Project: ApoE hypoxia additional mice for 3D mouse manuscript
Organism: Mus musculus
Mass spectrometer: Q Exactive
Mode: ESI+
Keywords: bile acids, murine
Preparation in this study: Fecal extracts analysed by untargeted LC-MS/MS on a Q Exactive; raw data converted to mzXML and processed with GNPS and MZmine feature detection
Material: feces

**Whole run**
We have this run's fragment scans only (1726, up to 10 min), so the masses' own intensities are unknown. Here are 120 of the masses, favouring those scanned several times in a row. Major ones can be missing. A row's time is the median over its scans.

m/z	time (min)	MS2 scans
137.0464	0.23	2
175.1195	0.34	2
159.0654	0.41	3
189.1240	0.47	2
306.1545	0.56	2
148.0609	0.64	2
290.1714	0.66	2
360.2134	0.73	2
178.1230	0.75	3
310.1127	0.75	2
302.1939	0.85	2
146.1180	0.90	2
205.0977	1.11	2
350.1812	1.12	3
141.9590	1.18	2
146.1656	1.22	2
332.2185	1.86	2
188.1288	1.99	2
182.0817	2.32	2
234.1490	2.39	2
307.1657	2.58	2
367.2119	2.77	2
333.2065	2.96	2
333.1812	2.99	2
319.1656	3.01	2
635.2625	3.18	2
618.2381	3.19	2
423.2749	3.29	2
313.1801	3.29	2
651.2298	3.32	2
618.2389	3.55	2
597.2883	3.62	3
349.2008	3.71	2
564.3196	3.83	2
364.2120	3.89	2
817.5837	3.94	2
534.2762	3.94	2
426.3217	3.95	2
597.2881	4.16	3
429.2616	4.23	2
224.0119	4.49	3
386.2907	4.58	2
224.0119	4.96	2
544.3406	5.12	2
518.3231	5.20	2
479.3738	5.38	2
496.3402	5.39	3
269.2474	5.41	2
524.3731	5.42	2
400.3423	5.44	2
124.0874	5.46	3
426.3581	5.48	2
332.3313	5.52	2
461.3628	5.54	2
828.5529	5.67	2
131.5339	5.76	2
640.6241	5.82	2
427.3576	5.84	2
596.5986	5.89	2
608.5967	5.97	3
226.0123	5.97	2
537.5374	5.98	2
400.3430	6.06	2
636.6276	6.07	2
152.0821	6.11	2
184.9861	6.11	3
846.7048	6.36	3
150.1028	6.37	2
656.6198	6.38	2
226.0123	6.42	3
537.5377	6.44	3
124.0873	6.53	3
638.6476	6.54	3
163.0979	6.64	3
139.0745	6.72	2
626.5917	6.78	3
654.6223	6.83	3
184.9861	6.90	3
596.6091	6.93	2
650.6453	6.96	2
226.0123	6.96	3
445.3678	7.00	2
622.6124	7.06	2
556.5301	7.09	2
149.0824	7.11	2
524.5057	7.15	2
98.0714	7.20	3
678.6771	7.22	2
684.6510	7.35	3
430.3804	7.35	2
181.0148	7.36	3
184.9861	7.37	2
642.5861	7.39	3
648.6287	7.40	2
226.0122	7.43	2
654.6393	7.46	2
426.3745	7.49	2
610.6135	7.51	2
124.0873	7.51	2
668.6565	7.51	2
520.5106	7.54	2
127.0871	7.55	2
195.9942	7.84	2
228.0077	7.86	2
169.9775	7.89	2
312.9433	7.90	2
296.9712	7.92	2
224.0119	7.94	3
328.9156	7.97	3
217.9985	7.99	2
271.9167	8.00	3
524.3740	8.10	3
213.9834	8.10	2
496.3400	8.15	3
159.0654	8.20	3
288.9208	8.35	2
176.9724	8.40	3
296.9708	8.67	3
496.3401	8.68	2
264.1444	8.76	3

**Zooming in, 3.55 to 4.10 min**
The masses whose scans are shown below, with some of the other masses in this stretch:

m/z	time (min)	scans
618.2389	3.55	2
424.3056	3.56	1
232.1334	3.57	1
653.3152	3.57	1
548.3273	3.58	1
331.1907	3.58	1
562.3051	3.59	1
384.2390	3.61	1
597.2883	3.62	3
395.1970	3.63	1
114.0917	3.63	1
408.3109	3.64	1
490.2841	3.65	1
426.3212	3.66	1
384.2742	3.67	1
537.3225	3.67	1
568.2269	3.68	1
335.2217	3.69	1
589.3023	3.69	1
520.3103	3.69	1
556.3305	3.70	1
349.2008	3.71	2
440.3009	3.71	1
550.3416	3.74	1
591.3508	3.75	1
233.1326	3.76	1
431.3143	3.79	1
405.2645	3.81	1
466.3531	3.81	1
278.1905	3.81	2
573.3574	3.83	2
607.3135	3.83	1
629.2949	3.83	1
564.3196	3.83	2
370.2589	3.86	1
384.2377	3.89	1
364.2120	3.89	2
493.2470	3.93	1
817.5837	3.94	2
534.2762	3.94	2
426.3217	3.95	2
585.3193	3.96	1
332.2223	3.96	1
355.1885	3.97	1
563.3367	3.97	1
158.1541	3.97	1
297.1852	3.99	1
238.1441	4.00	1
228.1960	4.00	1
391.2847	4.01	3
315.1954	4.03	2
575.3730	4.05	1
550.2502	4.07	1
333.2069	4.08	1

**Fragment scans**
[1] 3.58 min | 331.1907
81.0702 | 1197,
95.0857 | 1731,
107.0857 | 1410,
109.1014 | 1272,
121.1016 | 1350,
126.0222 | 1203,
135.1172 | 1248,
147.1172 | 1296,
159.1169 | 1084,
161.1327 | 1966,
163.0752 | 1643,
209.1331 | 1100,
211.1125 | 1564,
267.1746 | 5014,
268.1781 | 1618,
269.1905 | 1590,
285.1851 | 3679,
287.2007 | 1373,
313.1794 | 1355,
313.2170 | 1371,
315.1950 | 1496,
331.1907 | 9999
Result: Composition C20H27O4+; not identified further.
Peak assignments:
  331.1907 = C20H27O4+ (precursor)
  313.1794 = C20H25O3+ (H2O lost)
  287.2007 = C19H27O2+ (CO2 lost)
  285.1851 = C19H25O2+ (CH2O2 lost)
  269.1905 = C19H25O+ (CH2O3 lost)
  267.1746 = C19H23O+ (CH2O2 + H2O lost)
  211.1125 = C15H15O+
  209.1331 = C16H17+
  163.0752 = C10H11O2+
  161.1327 = C12H17+
  159.1169 = C12H15+
  147.1172 = C11H15+
  135.1172 = C10H15+
  121.1016 = C9H13+
  109.1014 = C8H13+
  107.0857 = C8H11+
  95.0857 = C7H11+
  81.0702 = C6H9+

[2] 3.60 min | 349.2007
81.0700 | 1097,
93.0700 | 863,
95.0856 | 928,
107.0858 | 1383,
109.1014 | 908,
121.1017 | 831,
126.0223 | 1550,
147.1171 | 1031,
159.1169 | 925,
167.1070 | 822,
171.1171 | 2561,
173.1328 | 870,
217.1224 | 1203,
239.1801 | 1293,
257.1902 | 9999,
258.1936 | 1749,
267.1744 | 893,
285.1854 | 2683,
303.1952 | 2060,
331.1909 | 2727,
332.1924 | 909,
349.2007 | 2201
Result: Composition C20H29O5+; not identified further.
Peak assignments:
  349.2007 = C20H29O5+ (precursor)
  331.1909 = C20H27O4+ (H2O lost)
  303.1952 = C19H27O3+ (CH2O2 lost)
  285.1854 = C19H25O2+ (CH2O2 + H2O lost)
  267.1744 = C19H23O+
  257.1902 = C18H25O+ (C2H4O4 lost)
  239.1801 = C18H23+
  217.1224 = C14H17O2+
  173.1328 = C13H17+
  171.1171 = C13H15+
  167.1070 = C10H15O2+
  159.1169 = C12H15+
  147.1171 = C11H15+
  121.1017 = C9H13+
  109.1014 = C8H13+
  107.0858 = C8H11+
  95.0856 = C7H11+
  93.0700 = C7H9+
  81.0700 = C6H9+

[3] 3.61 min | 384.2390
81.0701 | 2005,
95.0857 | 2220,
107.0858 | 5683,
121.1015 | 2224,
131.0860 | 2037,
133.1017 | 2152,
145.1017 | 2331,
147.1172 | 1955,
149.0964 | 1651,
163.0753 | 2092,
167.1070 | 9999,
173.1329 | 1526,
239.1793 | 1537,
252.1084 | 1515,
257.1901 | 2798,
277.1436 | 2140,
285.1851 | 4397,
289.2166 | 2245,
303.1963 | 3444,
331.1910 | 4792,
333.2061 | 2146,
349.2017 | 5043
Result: Likely formula C20H30O6 ([M+NH4]+, ion C20H34NO6+).
Peak assignments:
  349.2017 = C20H29O5+ (H2O + NH3 lost)
  331.1910 = C20H27O4+ (2 H2O + NH3 lost)
  303.1963 = C19H27O3+
  289.2166 = C19H29O2+ (CH5NO4 lost)
  285.1851 = C19H25O2+
  257.1901 = C18H25O+
  239.1793 = C18H23+
  173.1329 = C13H17+
  167.1070 = C10H15O2+
  163.0753 = C10H11O2+
  149.0964 = C10H13O+
  147.1172 = C11H15+
  145.1017 = C11H13+
  133.1017 = C10H13+
  131.0860 = C10H11+
  121.1015 = C9H13+
  107.0858 = C8H11+
  95.0857 = C7H11+
  81.0701 = C6H9+

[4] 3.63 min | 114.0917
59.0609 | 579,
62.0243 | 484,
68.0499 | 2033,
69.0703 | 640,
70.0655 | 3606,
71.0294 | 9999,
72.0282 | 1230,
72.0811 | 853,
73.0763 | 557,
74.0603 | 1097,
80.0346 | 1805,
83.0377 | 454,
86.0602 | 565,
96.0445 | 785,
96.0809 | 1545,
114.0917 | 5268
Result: Likely formula C6H11NO ([M+H]+, ion C6H12NO+).

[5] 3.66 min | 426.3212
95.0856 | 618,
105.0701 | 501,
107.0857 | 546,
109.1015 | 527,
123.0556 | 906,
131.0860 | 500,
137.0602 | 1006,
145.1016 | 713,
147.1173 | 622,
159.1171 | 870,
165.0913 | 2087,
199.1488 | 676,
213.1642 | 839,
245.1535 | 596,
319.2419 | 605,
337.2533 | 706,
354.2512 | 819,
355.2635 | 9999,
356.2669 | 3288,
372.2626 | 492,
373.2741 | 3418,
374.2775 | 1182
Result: cholic acid, CC(CCC(=O)O)C1CCC2C3C(O)CC4CC(O)CCC4(C)C3CC(O)C12C or a close isomer (C24H40O5, [M+NH4]+).
Chance of each structure for C24H40O5 [M+NH4]+:
  cholic acid, CC(CCC(=O)O)C1CCC2C3C(O)CC4CC(O)CCC4(C)C3CC(O)C12C, p=0.44
  Muricholic acid, CC(CCC(=O)O)C1CCC2C3C(O)C(O)C4CC(O)CCC4(C)C3CCC12C, p=0.10
  CC(CCC(=O)O)C1C(O)CC2C3C(O)CC4CCCCC4(C)C3CC(O)C21C, p=0.07
  CC(CCC(=O)O)C1CC(O)C2C3CCC4CC(O)CCC4(C)C3C(O)CC12C, p=0.05
  1,3,12-Trihydroxycholan-24-oic acid, CC(CCC(=O)O)C1CCC2C3CCC4CC(O)CC(O)C4(C)C3CC(O)C12C, p=0.04
  something else, p=0.30
Peak assignments:
  373.2741 = C24H37O3+ (2 H2O + NH3 lost)
  355.2635 = C24H35O2+
  337.2533 = C24H33O+
  213.1642 = C16H21+
  199.1488 = C15H19+
  165.0913 = C10H13O2+
  159.1171 = C12H15+
  147.1173 = C11H15+
  145.1016 = C11H13+
  137.0602 = C8H9O2+
  131.0860 = C10H11+
  109.1015 = C8H13+
  107.0857 = C8H11+
  105.0701 = C8H9+
  95.0856 = C7H11+

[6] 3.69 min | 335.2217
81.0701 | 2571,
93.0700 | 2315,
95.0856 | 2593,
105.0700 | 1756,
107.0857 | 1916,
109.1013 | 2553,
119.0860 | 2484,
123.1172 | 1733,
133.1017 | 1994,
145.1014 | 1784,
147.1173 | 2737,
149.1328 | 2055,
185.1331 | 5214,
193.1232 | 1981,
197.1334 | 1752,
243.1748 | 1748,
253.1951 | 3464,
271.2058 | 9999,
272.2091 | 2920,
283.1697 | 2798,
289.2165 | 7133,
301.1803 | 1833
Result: Likely formula C20H30O4 ([M+H]+, ion C20H31O4+).
Chance of each structure for C20H30O4 [M+H]+:
  Agathic acid, C=C1CCC2C(C)(C(=O)O)CCCC2(C)C1CCC(C)=CC(=O)O, p=0.15
  C=CC1(C)CC(O)C2(CCC3C(C)(C(=O)O)CCCC3(C)C2=O)C1, p=0.11
  CC1(C(=O)O)CCCC2(C)C3CCC4CC3(CCC12)CC4C(=O)O, p=0.07
  something else, p=0.67
Peak assignments:
  301.1803 = C19H25O3+
  289.2165 = C19H29O2+ (CH2O2 lost)
  283.1697 = C19H23O2+
  271.2058 = C19H27O+ (CH2O2 + H2O lost)
  253.1951 = C19H25+
  243.1748 = C17H23O+ (C3H8O3 lost)
  193.1232 = C12H17O2+
  185.1331 = C14H17+
  149.1328 = C11H17+
  147.1173 = C11H15+
  145.1014 = C11H13+
  133.1017 = C10H13+
  123.1172 = C9H15+
  119.0860 = C9H11+
  109.1013 = C8H13+
  107.0857 = C8H11+
  105.0700 = C8H9+
  95.0856 = C7H11+
  93.0700 = C7H9+
  81.0701 = C6H9+

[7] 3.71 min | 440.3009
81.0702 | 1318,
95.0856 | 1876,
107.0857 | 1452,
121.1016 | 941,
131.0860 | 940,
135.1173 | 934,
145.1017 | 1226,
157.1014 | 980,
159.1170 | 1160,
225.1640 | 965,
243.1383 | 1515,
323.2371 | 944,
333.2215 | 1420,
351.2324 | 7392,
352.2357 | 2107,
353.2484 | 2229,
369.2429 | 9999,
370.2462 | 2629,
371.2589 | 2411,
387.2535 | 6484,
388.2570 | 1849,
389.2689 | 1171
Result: Likely formula C24H38O6 ([M+NH4]+, ion C24H42NO6+).
Chance of each structure for C24H38O6 [M+NH4]+:
  CC(CCC(=O)O)C1CCC2C3C(=O)C(O)C4CC(O)CCC4(C)C3CC(O)C12C, p=0.08
  CC(CCC(=O)O)C1CCC2C3C(O)CC4CC(O)CCC4(C)C3C(O)C(=O)C12C, p=0.05
  something else, p=0.87
Peak assignments:
  387.2535 = C24H35O4+ (2 H2O + NH3 lost)
  369.2429 = C24H33O3+
  351.2324 = C24H31O2+
  323.2371 = C23H31O+
  225.1640 = C17H21+
  159.1170 = C12H15+
  157.1014 = C12H13+
  145.1017 = C11H13+
  135.1173 = C10H15+
  131.0860 = C10H11+
  121.1016 = C9H13+
  107.0857 = C8H11+
  95.0856 = C7H11+
  81.0702 = C6H9+

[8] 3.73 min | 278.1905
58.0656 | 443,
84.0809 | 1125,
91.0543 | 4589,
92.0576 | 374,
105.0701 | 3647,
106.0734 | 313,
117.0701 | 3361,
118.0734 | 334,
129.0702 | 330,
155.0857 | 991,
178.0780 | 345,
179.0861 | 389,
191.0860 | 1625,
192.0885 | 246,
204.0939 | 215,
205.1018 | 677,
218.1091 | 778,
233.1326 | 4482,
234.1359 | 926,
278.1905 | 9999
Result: Neutral formula C20H23N ([M+H]+); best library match Amitriptyline, SMILES CN(C)CCC=C1c2ccccc2CCc2ccccc21. Regioisomers cannot be ruled out by MS2.
Peak assignments:
  278.1905 = C20H24N+ (precursor)
  233.1326 = C18H17+ (C2H7N lost)
  218.1091 = C17H14+•
  205.1018 = C16H13+ (C4H11N lost)
  191.0860 = C15H11+ (C5H13N lost)
  179.0861 = C14H11+ (C6H13N lost)
  155.0857 = C12H11+
  129.0702 = C10H9+
  117.0701 = C9H9+
  105.0701 = C8H9+
  91.0543 = C7H7+ benzyl/tropylium
  84.0809 = C5H10N+
  58.0656 = C3H8N+ dimethyliminium

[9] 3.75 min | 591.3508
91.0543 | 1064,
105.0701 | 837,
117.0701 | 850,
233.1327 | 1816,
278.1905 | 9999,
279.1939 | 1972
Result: Fragments with one fitting formula: 117.0701 C9H9+, 105.0701 C8H9+, 91.0543 C7H7+.

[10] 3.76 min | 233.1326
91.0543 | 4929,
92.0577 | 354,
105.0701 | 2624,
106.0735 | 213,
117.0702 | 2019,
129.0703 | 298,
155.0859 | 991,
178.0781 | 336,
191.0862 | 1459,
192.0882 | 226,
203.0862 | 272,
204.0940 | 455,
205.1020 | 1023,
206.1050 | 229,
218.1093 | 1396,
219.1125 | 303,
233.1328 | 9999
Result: Composition C18H17+; not identified further.
Peak assignments:
  233.1328 = C18H17+ (precursor)
  218.1093 = C17H14+•
  205.1020 = C16H13+ (C2H4 lost)
  203.0862 = C16H11+ (C2H6 lost)
  191.0862 = C15H11+ (C3H6 lost)
  155.0859 = C12H11+ (C6H6 lost)
  129.0703 = C10H9+
  117.0702 = C9H9+
  105.0701 = C8H9+
  91.0543 = C7H7+

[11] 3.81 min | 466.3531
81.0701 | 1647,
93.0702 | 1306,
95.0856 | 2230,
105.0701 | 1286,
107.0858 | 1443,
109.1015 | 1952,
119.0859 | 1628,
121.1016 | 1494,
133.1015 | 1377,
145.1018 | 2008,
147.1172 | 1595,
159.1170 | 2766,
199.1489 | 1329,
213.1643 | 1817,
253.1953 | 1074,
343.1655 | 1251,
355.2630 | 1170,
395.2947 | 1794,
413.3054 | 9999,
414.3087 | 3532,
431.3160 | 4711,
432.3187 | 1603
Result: Likely formula C27H44O5 ([M+NH4]+, ion C27H48NO5+). Likely class: Steroids and steroid derivatives.
Chance of each structure for C27H44O5 [M+NH4]+:
  CC(=CCCC(C)C1CCC2C3C(O)CC4CC(O)CCC4(C)C3CC(O)C12C)C(=O)O, p=0.07
  CC(CCC(O)C(C)C(=O)O)C1CCC2C3C(O)C=C4CC(O)CCC4(C)C3CCC12C, p=0.07
  something else, p=0.86
Peak assignments:
  431.3160 = C27H43O4+ (H2O + NH3 lost)
  413.3054 = C27H41O3+ (2 H2O + NH3 lost)
  395.2947 = C27H39O2+
  355.2630 = C24H35O2+
  253.1953 = C19H25+
  213.1643 = C16H21+
  199.1489 = C15H19+
  159.1170 = C12H15+
  147.1172 = C11H15+
  145.1018 = C11H13+
  133.1015 = C10H13+
  121.1016 = C9H13+
  119.0859 = C9H11+
  109.1015 = C8H13+
  107.0858 = C8H11+
  105.0701 = C8H9+
  95.0856 = C7H11+
  93.0702 = C7H9+
  81.0701 = C6H9+

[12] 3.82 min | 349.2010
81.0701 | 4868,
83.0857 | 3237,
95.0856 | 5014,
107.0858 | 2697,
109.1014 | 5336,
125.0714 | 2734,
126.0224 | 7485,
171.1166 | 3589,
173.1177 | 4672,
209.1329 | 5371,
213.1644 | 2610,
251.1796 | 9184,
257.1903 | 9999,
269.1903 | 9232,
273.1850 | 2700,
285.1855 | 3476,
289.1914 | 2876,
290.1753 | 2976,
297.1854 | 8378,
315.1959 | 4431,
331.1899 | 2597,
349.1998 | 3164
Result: Composition C20H29O5+; not identified further.
Peak assignments:
  349.1998 = C20H29O5+ (precursor)
  331.1899 = C20H27O4+ (H2O lost)
  285.1855 = C19H25O2+ (CH2O2 + H2O lost)
  273.1850 = C18H25O2+ (C2H4O3 lost)
  269.1903 = C19H25O+ (CH4O4 lost)
  257.1903 = C18H25O+ (C2H4O4 lost)
  251.1796 = C19H23+
  213.1644 = C16H21+
  173.1177 = C9H17O3+
  171.1166 = C13H15+
  109.1014 = C8H13+
  107.0858 = C8H11+
  95.0856 = C7H11+
  83.0857 = C6H11+
  81.0701 = C6H9+

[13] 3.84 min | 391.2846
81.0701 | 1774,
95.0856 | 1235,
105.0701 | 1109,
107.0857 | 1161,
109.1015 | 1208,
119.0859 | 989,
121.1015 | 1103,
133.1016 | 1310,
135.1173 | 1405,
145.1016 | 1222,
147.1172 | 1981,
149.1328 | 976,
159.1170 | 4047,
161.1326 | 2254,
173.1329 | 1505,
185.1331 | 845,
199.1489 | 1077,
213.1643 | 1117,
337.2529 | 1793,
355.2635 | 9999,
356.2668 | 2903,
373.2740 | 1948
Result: Likely formula C24H40O5 ([M+H-H2O]+, ion C24H39O4+). Likely class: Steroids and steroid derivatives.
Chance of each structure:
  3alpha,12alpha-Dihydroxy-5beta-chol-8-en-24-oic Acid, CC(CCC(=O)O)C1CCC2C3=C(CC(O)C21C)C1(C)CCC(O)CC1CC3 as [M+H]+, p=0.16
  cholic acid, CC(CCC(=O)O)C1CCC2C3C(O)CC4CC(O)CCC4(C)C3CC(O)C12C as [M+H-H2O]+, p=0.10
  avicholic acid, CC(CCC(=O)O)C1C(O)CC2C3C(O)CC4CC(O)CCC4(C)C3CCC21C as [M+H-H2O]+, p=0.03
  something else, p=0.71
Peak assignments:
  373.2740 = C24H37O3+ (H2O lost)
  355.2635 = C24H35O2+ (2 H2O lost)
  337.2529 = C24H33O+ (3 H2O lost)
  213.1643 = C16H21+
  199.1489 = C15H19+
  185.1331 = C14H17+
  173.1329 = C13H17+
  161.1326 = C12H17+
  159.1170 = C12H15+
  149.1328 = C11H17+
  147.1172 = C11H15+
  145.1016 = C11H13+
  135.1173 = C10H15+
  133.1016 = C10H13+
  121.1015 = C9H13+
  119.0859 = C9H11+
  109.1015 = C8H13+
  107.0857 = C8H11+
  105.0701 = C8H9+
  95.0856 = C7H11+
  81.0701 = C6H9+

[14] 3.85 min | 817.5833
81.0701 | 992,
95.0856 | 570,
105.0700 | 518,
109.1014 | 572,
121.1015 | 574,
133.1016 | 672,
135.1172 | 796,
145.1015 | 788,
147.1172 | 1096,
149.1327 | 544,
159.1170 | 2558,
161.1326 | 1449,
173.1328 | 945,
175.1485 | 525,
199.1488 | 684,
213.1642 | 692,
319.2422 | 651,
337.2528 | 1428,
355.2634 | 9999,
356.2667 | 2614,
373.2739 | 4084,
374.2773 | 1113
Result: Composition C48H81O10+; not identified further.
Peak assignments:
  373.2739 = C24H37O3+
  355.2634 = C24H35O2+
  337.2528 = C24H33O+
  319.2422 = C24H31+
  213.1642 = C16H21+
  199.1488 = C15H19+
  175.1485 = C13H19+
  173.1328 = C13H17+
  161.1326 = C12H17+
  159.1170 = C12H15+
  149.1327 = C11H17+
  147.1172 = C11H15+
  145.1015 = C11H13+
  135.1172 = C10H15+
  133.1016 = C10H13+
  121.1015 = C9H13+
  109.1014 = C8H13+
  105.0700 = C8H9+
  95.0856 = C7H11+
  81.0701 = C6H9+

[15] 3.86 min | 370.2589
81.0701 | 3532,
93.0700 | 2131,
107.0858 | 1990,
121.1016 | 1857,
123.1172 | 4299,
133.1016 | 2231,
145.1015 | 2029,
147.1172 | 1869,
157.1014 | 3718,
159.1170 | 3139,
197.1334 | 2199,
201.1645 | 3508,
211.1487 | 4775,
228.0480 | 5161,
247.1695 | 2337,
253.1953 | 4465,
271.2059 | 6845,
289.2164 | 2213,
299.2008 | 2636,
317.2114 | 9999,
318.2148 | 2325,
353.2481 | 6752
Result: Likely formula C20H32O5 ([M+NH4]+, ion C20H36NO5+).
Peak assignments:
  317.2114 = C20H29O3+ (2 H2O + NH3 lost)
  299.2008 = C20H27O2+
  289.2164 = C19H29O2+
  271.2059 = C19H27O+
  253.1953 = C19H25+
  201.1645 = C15H21+
  197.1334 = C15H17+
  159.1170 = C12H15+
  157.1014 = C12H13+
  147.1172 = C11H15+
  145.1015 = C11H13+
  133.1016 = C10H13+
  123.1172 = C9H15+
  121.1016 = C9H13+
  107.0858 = C8H11+
  93.0700 = C7H9+
  81.0701 = C6H9+

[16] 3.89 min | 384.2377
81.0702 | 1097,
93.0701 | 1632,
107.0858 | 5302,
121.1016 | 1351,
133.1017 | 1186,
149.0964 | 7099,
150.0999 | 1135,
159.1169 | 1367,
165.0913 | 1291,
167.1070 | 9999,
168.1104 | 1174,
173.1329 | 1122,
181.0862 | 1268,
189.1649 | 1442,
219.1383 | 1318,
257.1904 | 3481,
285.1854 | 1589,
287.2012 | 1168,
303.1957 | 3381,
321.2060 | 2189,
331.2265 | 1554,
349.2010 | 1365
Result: Likely formula C20H30O6 ([M+NH4]+, ion C20H34NO6+).
Peak assignments:
  349.2010 = C20H29O5+ (H2O + NH3 lost)
  321.2060 = C19H29O4+ (CH5NO2 lost)
  303.1957 = C19H27O3+
  287.2012 = C19H27O2+
  285.1854 = C19H25O2+
  257.1904 = C18H25O+
  219.1383 = C14H19O2+
  189.1649 = C14H21+
  181.0862 = C10H13O3+
  173.1329 = C13H17+
  167.1070 = C10H15O2+
  165.0913 = C10H13O2+
  159.1169 = C12H15+
  149.0964 = C10H13O+
  133.1017 = C10H13+
  121.1016 = C9H13+
  107.0858 = C8H11+
  93.0701 = C7H9+
  81.0702 = C6H9+

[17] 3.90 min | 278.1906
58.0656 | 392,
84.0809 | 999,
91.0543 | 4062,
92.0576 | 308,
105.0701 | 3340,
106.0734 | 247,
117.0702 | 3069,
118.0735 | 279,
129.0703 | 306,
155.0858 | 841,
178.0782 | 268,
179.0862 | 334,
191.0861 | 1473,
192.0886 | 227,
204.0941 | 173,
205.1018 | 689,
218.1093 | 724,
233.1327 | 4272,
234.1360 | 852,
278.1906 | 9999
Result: [M+H]+, C20H23N, CN(C)CCC=C1c2ccccc2CCc2ccccc21, Amitriptyline [level 2] A positional isomer or stereoisomer could give the same spectrum.
Peak assignments:
  278.1906 = C20H24N+ (precursor)
  233.1327 = C18H17+ (C2H7N lost)
  218.1093 = C17H14+•
  205.1018 = C16H13+ (C4H11N lost)
  191.0861 = C15H11+ (C5H13N lost)
  179.0862 = C14H11+ (C6H13N lost)
  155.0858 = C12H11+
  129.0703 = C10H9+
  117.0702 = C9H9+
  105.0701 = C8H9+
  91.0543 = C7H7+ benzyl/tropylium
  84.0809 = C5H10N+
  58.0656 = C3H8N+ dimethyliminium

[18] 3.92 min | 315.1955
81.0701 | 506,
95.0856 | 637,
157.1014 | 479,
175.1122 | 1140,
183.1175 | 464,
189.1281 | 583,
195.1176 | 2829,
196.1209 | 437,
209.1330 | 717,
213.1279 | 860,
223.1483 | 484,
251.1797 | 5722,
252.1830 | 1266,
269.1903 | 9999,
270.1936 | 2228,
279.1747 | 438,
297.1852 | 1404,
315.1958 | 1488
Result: Composition C20H27O3+; not identified further.
Peak assignments:
  315.1958 = C20H27O3+ (precursor)
  297.1852 = C20H25O2+ (H2O lost)
  279.1747 = C20H23O+ (2 H2O lost)
  269.1903 = C19H25O+ (CH2O2 lost)
  251.1797 = C19H23+ (CH2O2 + H2O lost)
  223.1483 = C17H19+ (C3H8O3 lost)
  213.1279 = C15H17O+
  209.1330 = C16H17+
  195.1176 = C15H15+
  189.1281 = C13H17O+
  183.1175 = C14H15+
  175.1122 = C12H15O+
  157.1014 = C12H13+
  95.0856 = C7H11+
  81.0701 = C6H9+

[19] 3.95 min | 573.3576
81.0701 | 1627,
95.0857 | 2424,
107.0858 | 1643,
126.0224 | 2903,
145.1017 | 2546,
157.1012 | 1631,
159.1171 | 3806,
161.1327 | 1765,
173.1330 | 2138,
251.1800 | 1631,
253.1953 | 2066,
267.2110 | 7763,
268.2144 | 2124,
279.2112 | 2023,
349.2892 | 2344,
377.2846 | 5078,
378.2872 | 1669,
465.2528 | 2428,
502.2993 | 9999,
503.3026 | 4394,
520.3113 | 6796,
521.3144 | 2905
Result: Likely formula C29H49NO7S ([M+NH4]+, ion C29H53N2O7S+).
Peak assignments:
  520.3113 = C29H46NO5S+ (2 H2O + NH3 lost)
  502.2993 = C29H44NO4S+
  267.2110 = C20H27+
  253.1953 = C19H25+
  173.1330 = C13H17+
  161.1327 = C12H17+
  159.1171 = C12H15+
  157.1012 = C12H13+
  145.1017 = C11H13+
  126.0224 = C2H8NO3S+
  107.0858 = C8H11+
  95.0857 = C7H11+
  81.0701 = C6H9+

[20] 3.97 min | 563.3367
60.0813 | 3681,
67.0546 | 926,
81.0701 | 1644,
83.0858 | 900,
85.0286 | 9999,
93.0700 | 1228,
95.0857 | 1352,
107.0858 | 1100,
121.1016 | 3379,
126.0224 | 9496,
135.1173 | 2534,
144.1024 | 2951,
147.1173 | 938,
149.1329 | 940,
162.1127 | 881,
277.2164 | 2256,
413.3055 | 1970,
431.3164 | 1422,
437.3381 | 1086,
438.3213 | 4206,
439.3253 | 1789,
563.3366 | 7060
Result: Likely formula C27H50N2O8S ([M+H]+, ion C27H51N2O8S+).
Chance of each structure for C27H50N2O8S [M+H]+:
  C[N+](C)(C)CC(CC(=O)[O-])OC(=O)CCCCCCCC=CCCCCCCCC(=O)NCCS(=O)(=O)O (in silico), p=0.19
  something else, p=0.81
Peak assignments:
  563.3366 = C27H51N2O8S+ (precursor)
  438.3213 = C25H44NO5+
  437.3381 = C25H45N2O4+
  277.2164 = C18H29O2+
  162.1127 = C7H16NO3+
  149.1329 = C11H17+
  147.1173 = C11H15+
  144.1024 = C7H14NO2+
  135.1173 = C10H15+
  126.0224 = C2H8NO3S+
  121.1016 = C9H13+
  107.0858 = C8H11+
  95.0857 = C7H11+
  93.0700 = C7H9+
  85.0286 = C4H5O2+
  83.0858 = C6H11+
  81.0701 = C6H9+
  67.0546 = C5H7+
  60.0813 = C3H10N+

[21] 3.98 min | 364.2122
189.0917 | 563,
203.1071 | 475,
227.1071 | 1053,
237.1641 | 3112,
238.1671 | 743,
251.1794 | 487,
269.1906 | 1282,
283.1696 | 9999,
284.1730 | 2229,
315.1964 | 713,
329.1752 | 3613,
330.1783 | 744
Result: Likely formula C20H26O5 ([M+NH4]+, ion C20H30NO5+).
Chance of each structure for C20H26O5 [M+NH4]+:
  CC(C(=O)O)c1ccc2c(c1)C(O)CC1C(C)(C(=O)O)CCCC21C (in silico), p=0.08
  CC(CO)c1ccc2c(c1)C(=O)CC1C(C)(C(=O)O)CCC(O)C21C, p=0.05
  something else, p=0.87
Peak assignments:
  329.1752 = C20H25O4+ (H2O + NH3 lost)
  283.1696 = C19H23O2+
  269.1906 = C19H25O+ (CH5NO4 lost)
  251.1794 = C19H23+
  237.1641 = C18H21+
  203.1071 = C13H15O2+
  189.0917 = C12H13O2+

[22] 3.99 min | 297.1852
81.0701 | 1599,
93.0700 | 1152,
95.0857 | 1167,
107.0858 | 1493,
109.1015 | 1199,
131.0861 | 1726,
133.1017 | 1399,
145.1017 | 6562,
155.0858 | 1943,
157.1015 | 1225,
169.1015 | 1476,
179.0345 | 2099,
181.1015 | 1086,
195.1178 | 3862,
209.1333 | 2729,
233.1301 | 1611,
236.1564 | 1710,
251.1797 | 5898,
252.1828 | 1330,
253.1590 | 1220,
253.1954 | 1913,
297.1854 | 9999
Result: Composition C20H25O2+; not identified further.
Peak assignments:
  297.1854 = C20H25O2+ (precursor)
  253.1954 = C19H25+ (CO2 lost)
  253.1590 = C18H21O+ (C2H4O lost)
  251.1797 = C19H23+ (CH2O2 lost)
  236.1564 = C18H20+•
  209.1333 = C16H17+ (C4H8O2 lost)
  195.1178 = C15H15+
  181.1015 = C14H13+
  169.1015 = C13H13+
  157.1015 = C12H13+
  155.0858 = C12H11+
  145.1017 = C11H13+
  133.1017 = C10H13+
  131.0861 = C10H11+
  109.1015 = C8H13+
  107.0858 = C8H11+
  95.0857 = C7H11+
  93.0700 = C7H9+
  81.0701 = C6H9+

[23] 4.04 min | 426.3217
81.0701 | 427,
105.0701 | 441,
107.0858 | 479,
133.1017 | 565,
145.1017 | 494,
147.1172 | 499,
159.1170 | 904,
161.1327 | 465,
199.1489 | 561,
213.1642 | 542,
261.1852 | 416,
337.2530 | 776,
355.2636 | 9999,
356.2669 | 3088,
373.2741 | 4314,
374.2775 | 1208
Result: cholic acid, C24H40O5, [M+NH4]+, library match (level 2). SMILES OC1CCC2(C)C(C1)CC(O)C1C2CC(O)C2(C)C(C(C)CCC(=O)O)CCC12 Regioisomers cannot be ruled out by MS2.
Peak assignments:
  373.2741 = C24H37O3+ (2 H2O + NH3 lost)
  355.2636 = C24H35O2+
  337.2530 = C24H33O+
  213.1642 = C16H21+
  199.1489 = C15H19+
  161.1327 = C12H17+
  159.1170 = C12H15+
  147.1172 = C11H15+
  145.1017 = C11H13+
  133.1017 = C10H13+
  107.0858 = C8H11+
  105.0701 = C8H9+
  81.0701 = C6H9+

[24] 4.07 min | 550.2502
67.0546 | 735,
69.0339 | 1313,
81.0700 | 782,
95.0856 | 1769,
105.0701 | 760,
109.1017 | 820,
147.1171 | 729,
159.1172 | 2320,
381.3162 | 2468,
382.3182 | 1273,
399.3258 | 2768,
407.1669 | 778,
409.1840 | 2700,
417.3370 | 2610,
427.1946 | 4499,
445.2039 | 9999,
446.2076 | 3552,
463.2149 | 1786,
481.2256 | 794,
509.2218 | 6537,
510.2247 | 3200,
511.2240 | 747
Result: Fragments with one fitting formula: 159.1172 C12H15+, 147.1171 C11H15+, 109.1017 C8H13+, 105.0701 C8H9+, 95.0856 C7H11+, 81.0700 C6H9+, 69.0339 C4H5O+, 67.0546 C5H7+.

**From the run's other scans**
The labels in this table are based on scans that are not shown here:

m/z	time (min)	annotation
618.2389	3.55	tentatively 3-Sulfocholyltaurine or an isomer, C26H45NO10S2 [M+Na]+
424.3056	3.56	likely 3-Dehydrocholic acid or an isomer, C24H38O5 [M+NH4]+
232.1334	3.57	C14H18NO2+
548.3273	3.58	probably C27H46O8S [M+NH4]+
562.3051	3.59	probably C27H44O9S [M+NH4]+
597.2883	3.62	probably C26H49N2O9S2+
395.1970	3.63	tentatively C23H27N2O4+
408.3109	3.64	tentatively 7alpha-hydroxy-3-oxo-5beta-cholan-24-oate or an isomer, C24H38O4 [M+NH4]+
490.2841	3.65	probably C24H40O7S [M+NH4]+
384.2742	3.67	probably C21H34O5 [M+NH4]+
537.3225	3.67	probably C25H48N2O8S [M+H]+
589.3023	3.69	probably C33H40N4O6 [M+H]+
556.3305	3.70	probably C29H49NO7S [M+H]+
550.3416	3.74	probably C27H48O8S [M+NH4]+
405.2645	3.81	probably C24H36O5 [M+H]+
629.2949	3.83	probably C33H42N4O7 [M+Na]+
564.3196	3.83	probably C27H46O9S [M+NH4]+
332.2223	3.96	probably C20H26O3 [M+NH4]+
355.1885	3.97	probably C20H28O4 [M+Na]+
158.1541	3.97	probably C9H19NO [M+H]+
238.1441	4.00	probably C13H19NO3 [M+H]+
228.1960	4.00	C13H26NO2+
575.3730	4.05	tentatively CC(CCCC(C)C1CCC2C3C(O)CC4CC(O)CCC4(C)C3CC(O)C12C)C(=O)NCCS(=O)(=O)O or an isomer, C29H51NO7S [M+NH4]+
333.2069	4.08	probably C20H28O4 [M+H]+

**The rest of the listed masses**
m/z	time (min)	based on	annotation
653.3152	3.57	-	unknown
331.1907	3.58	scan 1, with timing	probably [M+H-2H2O]+ of the molecule that gives 384.2390 (C20H30O6)
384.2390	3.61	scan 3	probably C20H30O6 [M+NH4]+
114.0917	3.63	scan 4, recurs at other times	probably C6H11NO [M+H]+ (perhaps background, or a peak's tail)
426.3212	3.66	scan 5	cholic acid or an isomer, C24H40O5 [M+NH4]+
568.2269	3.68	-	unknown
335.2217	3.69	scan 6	probably C20H30O4 [M+H]+
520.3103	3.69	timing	probably [M+H-2H2O]+ of the molecule that gives 556.3305 (C29H49NO7S)
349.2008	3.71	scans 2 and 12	C20H29O5+
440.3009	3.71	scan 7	probably C24H38O6 [M+NH4]+
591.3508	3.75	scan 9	unknown
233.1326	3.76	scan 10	C18H17+
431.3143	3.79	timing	probably [M+H-H2O]+ of the molecule that gives 466.3531 (C27H44O5)
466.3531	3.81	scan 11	probably C27H44O5 [M+NH4]+
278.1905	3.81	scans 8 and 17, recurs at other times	putatively Amitriptyline, C20H23N [M+H]+ (perhaps background, or a peak's tail)
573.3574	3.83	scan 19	probably C29H49NO7S [M+NH4]+
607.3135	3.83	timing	probably [M+H]+ of the molecule that gives 629.2949 (C33H42N4O7)
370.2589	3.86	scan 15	probably C20H32O5 [M+NH4]+
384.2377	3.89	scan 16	probably C20H30O6 [M+NH4]+
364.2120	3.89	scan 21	probably C20H26O5 [M+NH4]+
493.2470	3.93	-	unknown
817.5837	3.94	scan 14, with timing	probably [2M+H]+ of the molecule that gives 426.3217 (putatively cholic acid)
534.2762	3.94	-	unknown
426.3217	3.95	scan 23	putatively cholic acid, C24H40O5 [M+NH4]+
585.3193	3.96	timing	probably [M+Na]+ of the molecule that gives 563.3367 (C27H50N2O8S)
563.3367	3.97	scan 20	probably C27H50N2O8S [M+H]+
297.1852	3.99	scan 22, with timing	probably [M+H-2H2O]+ of the molecule that gives 355.1885 (C20H28O4)
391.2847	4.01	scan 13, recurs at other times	probably C24H40O5 [M+H-H2O]+ (perhaps background, or a peak's tail)
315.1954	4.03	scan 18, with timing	probably [M+H-H2O]+ of the molecule that gives 333.2069 (C20H28O4)
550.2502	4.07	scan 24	unknown

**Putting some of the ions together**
- At 3.61 min, 2 masses probably come from one molecule, C20H30O6: 384.2390 [M+NH4]+ and 331.1907 [M+H-2H2O]+.
- At 3.70 min, 2 masses probably come from one molecule, C29H49NO7S: 556.3305 [M+H]+ and 520.3103 [M+H-2H2O]+.
- At 3.81 min, 2 masses probably come from one molecule, C27H44O5: 466.3531 [M+NH4]+ and 431.3143 [M+H-H2O]+.
- At 3.83 min, 2 masses probably come from one molecule, C33H42N4O7: 629.2949 [M+Na]+ and 607.3135 [M+H]+.
- At 3.95 min, 2 masses probably come from one molecule, putatively cholic acid (C24H40O5): 426.3217 [M+NH4]+ and 817.5837 [2M+H]+.
- At 3.97 min, 2 masses probably come from one molecule, C20H28O4: 355.1885 [M+Na]+ and 297.1852 [M+H-2H2O]+.
- At 3.97 min, 2 masses probably come from one molecule, C27H50N2O8S: 563.3367 [M+H]+ and 585.3193 [M+Na]+.
- At 4.08 min, 2 masses probably come from one molecule, C20H28O4: 333.2069 [M+H]+ and 315.1954 [M+H-H2O]+.